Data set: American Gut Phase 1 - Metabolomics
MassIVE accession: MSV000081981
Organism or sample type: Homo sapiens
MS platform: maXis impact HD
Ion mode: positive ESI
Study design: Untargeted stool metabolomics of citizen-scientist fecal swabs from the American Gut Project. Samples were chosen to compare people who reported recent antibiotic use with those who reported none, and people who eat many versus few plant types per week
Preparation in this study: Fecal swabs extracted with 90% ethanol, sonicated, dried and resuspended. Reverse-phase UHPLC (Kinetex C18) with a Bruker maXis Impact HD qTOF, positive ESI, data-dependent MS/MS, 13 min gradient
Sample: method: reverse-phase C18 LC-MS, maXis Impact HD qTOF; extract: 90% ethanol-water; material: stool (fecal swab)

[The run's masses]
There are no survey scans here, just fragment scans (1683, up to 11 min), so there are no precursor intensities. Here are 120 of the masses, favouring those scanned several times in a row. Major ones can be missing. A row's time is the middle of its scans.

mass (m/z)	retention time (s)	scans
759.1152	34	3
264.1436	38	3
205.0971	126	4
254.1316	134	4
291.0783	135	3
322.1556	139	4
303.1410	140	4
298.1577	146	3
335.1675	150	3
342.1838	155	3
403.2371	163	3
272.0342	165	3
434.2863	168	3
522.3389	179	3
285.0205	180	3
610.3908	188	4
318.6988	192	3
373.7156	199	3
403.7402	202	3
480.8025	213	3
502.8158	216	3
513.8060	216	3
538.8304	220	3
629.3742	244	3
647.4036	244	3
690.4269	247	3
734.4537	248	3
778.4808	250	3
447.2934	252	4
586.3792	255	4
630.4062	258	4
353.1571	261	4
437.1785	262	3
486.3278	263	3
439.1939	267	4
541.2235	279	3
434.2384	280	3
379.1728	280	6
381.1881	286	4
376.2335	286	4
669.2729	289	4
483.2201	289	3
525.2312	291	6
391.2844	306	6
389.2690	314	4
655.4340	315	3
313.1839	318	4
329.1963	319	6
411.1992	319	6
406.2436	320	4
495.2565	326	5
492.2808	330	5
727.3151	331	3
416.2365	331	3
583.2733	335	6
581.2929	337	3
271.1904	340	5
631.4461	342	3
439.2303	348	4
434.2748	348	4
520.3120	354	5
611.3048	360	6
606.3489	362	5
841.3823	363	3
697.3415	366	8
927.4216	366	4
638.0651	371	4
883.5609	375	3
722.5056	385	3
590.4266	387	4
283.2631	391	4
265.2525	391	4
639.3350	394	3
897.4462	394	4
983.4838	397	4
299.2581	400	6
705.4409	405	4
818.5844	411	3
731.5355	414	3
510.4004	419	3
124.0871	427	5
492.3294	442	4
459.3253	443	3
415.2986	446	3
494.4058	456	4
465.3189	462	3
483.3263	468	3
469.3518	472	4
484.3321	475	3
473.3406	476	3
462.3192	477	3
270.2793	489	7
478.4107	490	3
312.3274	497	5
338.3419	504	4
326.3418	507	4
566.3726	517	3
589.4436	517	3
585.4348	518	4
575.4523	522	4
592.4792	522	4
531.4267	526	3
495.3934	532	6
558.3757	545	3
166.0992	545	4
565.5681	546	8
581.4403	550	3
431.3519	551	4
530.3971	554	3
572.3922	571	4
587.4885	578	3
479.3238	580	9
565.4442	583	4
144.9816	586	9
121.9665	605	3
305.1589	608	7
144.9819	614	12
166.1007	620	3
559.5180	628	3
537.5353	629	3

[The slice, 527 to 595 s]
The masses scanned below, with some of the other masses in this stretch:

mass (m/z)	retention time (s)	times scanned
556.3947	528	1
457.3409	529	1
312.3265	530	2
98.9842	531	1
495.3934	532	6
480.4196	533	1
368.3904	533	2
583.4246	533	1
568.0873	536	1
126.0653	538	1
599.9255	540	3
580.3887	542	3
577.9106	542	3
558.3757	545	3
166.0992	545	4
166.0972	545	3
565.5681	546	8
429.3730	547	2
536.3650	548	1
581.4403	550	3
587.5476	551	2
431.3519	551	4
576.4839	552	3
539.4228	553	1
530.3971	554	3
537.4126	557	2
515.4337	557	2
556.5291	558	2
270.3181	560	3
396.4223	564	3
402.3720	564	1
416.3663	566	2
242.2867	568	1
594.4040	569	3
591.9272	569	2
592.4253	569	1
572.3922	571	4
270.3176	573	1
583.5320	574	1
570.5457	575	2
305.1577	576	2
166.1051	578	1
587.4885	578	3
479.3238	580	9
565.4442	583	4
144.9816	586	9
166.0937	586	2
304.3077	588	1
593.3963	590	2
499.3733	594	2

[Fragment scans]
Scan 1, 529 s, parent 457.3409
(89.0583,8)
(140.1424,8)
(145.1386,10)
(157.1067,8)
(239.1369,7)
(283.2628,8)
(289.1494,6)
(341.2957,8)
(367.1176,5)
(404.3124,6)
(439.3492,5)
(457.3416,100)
Best ion formula, uncertain: C28H45N2O3+. This scan alone may not settle the call.

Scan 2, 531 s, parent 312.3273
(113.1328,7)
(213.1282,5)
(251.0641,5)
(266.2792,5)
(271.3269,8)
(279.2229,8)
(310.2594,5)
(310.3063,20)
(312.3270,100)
Best ion formula, uncertain: C20H42NO+. This scan alone may not settle the call.

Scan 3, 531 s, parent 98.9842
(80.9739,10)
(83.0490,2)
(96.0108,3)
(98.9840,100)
Ion CH4ClO3+, likely [M+H]+ of CH3ClO3; structure open. (p = 0.78).
Annotated peaks: 98.9840 CH4ClO3+ precursor; 80.9739 CH2ClO2+ (loss of H2O)
Ranked candidates for CH3ClO3 [M+H]+: chloromethanetriol, OC(O)(O)Cl: 28%; none of these: 72%

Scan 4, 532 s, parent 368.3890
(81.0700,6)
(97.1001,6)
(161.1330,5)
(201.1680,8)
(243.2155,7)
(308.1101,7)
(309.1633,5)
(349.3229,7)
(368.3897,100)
Composition C24H50NO+; not identified further. This scan alone may not settle the call.

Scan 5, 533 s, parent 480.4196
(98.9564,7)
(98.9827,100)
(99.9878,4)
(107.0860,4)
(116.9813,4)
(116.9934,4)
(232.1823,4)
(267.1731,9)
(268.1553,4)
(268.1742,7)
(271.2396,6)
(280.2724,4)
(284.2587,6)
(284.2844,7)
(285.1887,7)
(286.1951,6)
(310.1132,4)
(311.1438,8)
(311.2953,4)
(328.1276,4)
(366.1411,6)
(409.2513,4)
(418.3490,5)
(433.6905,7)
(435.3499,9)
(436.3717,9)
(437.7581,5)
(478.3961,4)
Best ion formula, uncertain: C26H59NO4P+. This scan alone may not settle the call.

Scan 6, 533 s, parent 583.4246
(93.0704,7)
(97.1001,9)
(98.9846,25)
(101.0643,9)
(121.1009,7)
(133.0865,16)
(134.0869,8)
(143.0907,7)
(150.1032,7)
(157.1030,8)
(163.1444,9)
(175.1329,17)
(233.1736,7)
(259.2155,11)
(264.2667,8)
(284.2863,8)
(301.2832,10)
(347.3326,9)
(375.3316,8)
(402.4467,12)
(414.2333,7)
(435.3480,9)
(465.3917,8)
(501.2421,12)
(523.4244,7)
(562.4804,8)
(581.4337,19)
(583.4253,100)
Low-mass fragments fit 121.1009 C9H13+, 97.1001 C7H13+, 93.0704 C7H9+. No confident formula. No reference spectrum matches.

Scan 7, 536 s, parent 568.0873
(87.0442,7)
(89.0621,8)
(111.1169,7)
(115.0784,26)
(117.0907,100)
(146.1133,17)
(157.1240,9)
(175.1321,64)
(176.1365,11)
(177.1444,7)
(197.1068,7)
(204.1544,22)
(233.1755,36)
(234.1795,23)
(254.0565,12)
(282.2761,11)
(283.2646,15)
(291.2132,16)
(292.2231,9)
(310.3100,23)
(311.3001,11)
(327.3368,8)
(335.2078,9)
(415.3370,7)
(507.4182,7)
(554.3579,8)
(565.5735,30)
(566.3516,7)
Low-mass fragments fit 111.1169 C8H15+, 87.0442 C4H7O2+. No confident formula. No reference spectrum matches.

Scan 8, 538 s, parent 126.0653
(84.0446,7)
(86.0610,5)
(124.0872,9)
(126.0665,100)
Composition C5H8N3O+; not identified further. Possibly formed in the source.

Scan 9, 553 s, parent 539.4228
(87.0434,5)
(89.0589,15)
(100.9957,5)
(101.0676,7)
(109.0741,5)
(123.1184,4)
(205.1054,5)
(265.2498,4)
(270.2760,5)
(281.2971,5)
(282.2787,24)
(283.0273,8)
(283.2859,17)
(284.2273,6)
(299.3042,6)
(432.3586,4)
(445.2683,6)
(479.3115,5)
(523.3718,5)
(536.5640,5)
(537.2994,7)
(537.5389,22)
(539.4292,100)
Low-mass fragments fit 89.0589 C4H9O2+, 87.0434 C4H7O2+. Possible markers: 89.0589 (polyethylene glycol unit). No confident formula. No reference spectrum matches.

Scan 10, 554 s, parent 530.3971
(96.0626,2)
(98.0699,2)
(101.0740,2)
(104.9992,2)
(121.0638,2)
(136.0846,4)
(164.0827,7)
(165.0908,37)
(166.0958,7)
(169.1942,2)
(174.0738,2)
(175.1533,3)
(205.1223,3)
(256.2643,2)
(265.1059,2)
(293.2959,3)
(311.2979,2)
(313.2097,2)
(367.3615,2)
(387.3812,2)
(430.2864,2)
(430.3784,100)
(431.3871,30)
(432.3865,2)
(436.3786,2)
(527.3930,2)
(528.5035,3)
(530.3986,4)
Best ion formula, uncertain: C34H53NNaO2+. Another ion of the same compound would help confirm this.

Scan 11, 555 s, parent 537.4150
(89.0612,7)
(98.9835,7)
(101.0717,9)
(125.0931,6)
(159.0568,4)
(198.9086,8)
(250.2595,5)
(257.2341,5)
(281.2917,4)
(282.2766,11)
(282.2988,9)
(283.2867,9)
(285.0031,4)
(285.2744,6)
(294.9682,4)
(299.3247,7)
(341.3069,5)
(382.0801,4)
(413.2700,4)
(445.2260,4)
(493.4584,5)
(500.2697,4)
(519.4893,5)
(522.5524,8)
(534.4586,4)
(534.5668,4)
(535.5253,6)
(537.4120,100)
Best ion formula, uncertain: C30H58NaO6+. Another ion of the same compound would help confirm this.

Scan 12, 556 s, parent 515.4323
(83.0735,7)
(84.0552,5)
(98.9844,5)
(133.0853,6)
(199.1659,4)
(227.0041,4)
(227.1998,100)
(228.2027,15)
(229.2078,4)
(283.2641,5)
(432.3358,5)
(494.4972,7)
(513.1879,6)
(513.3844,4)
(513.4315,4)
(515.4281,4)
Ion C30H59O6+, likely [M+H]+ of C30H58O6; structure open. This scan alone may not settle the call. (p = 0.92).
Annotated peaks: 515.4281 C30H59O6+ precursor; 283.2641 C18H35O2+; 227.1998 C14H27O2+
Ranked candidates for C30H58O6 [M+H]+: 2-[2-(2-dodecanoyloxyethoxy)ethoxy]ethyl dodecanoate, CCCCCCCCCCCC(=O)OCCOCCOCCOC(=O)CCCCCCCCCCC: 41%; none of these: 59%

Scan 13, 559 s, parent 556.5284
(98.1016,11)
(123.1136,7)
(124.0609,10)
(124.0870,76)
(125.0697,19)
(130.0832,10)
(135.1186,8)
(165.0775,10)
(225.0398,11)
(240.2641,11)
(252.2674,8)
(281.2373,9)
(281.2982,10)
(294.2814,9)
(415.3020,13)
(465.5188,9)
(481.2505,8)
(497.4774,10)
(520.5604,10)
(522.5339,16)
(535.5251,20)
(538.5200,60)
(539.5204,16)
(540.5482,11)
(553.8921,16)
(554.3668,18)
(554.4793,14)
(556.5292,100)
Best ion formula, uncertain: C34H70NO4+.

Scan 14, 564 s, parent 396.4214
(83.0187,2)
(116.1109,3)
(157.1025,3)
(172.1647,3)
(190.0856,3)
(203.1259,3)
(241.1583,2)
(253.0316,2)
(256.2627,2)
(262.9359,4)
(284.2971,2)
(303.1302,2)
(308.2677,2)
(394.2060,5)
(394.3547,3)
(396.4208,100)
Best ion formula, uncertain: C26H54NO+. This scan alone may not settle the call.

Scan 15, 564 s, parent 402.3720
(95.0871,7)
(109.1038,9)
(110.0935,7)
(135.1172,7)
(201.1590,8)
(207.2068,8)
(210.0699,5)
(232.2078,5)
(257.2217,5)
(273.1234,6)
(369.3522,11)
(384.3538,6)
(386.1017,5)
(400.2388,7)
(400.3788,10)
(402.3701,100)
Best ion formula, uncertain: C27H48NO+. This scan alone may not settle the call.

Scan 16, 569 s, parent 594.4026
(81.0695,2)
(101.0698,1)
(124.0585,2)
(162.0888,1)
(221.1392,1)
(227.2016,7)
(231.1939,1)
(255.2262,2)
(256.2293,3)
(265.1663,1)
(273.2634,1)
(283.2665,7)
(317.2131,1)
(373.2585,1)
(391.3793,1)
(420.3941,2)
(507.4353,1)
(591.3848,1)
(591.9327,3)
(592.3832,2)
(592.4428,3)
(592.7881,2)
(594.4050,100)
Low-mass fragments fit 101.0698 C4H9N2O+, 81.0695 C6H9+. No confident formula. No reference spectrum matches.

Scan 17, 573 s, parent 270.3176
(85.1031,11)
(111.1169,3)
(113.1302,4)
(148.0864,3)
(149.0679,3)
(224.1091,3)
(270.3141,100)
No confident formula. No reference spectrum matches.

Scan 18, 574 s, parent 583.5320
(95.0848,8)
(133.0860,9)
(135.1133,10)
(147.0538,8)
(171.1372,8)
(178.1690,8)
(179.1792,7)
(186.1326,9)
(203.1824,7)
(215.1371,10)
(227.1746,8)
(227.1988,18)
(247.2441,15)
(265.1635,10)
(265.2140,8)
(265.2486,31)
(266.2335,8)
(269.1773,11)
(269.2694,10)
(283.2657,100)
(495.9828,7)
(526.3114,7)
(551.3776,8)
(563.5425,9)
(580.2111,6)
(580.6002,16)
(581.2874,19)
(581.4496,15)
Composition C36H71O5+; not identified further. This scan alone may not settle the call.

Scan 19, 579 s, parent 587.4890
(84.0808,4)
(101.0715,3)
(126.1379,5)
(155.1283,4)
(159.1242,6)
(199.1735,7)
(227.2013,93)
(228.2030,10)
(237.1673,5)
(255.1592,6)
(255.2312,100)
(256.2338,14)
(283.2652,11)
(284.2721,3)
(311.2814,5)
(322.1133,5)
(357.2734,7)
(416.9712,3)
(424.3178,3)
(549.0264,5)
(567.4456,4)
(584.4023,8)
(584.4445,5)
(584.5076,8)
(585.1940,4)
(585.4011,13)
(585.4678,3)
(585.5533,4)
Best ion formula, uncertain: C34H67O7+. This scan alone may not settle the call. (p = 0.80).
Annotated peaks: 255.2312 C16H31O2+; 255.1592 C14H23O4+; 227.2013 C14H27O2+

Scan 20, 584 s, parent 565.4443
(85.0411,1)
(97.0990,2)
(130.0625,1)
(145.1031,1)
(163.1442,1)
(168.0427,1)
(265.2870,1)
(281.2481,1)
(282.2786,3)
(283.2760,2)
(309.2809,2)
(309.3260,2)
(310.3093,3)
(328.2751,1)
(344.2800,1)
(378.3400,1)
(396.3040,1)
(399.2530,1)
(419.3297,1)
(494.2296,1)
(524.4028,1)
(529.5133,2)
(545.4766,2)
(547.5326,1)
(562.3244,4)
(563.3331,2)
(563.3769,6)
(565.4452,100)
Best ion formula, uncertain: C32H62NaO6+. Another ion of the same compound would help confirm this.

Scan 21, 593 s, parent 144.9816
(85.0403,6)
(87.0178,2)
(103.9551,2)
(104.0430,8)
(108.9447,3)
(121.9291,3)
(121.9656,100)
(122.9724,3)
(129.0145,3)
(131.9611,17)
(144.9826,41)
Best ion formula, uncertain: C2H7ClO3P+. This scan alone may not settle the call. Some main peaks are unassigned, so the spectrum may be mixed.

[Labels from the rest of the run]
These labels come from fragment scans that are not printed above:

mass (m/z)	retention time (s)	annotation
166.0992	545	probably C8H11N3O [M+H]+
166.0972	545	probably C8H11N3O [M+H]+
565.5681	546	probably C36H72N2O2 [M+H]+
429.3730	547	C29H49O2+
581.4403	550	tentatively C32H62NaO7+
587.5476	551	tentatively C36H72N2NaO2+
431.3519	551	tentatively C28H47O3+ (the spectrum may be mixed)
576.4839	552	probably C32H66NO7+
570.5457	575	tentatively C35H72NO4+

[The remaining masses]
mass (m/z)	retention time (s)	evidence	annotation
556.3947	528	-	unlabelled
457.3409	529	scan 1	tentatively C28H45N2O3+
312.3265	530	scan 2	tentatively C20H42NO+
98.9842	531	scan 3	probably CH3ClO3 [M+H]+
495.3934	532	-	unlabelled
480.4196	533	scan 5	tentatively C26H59NO4P+
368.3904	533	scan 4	probably C24H50NO+
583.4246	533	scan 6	unlabelled
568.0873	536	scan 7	unlabelled
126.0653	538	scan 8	probably C5H8N3O+
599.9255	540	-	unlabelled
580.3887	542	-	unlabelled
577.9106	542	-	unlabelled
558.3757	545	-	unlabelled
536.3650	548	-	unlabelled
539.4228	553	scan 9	unlabelled
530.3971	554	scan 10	tentatively C34H53NNaO2+
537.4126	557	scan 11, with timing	probably [M+Na]+ of the molecule that gives 515.4337 (C30H58O6)
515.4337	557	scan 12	probably C30H58O6 [M+H]+
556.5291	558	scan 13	tentatively C34H70NO4+
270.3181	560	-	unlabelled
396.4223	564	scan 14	tentatively C26H54NO+
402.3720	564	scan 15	tentatively C27H48NO+
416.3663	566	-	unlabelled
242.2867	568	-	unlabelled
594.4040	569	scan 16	unlabelled
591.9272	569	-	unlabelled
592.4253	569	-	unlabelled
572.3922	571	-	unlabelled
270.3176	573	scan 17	unlabelled
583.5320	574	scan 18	probably C36H71O5+
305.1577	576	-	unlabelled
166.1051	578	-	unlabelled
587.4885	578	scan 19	tentatively C34H67O7+
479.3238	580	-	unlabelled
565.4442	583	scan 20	tentatively C32H62NaO6+
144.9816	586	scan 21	tentatively C2H7ClO3P+ (the spectrum may be mixed)
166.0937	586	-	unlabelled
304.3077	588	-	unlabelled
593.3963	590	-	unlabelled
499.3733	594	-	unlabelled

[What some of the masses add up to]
- At 557 s, 2 masses probably come from one molecule, C30H58O6: 515.4337 [M+H]+ and 537.4126 [M+Na]+.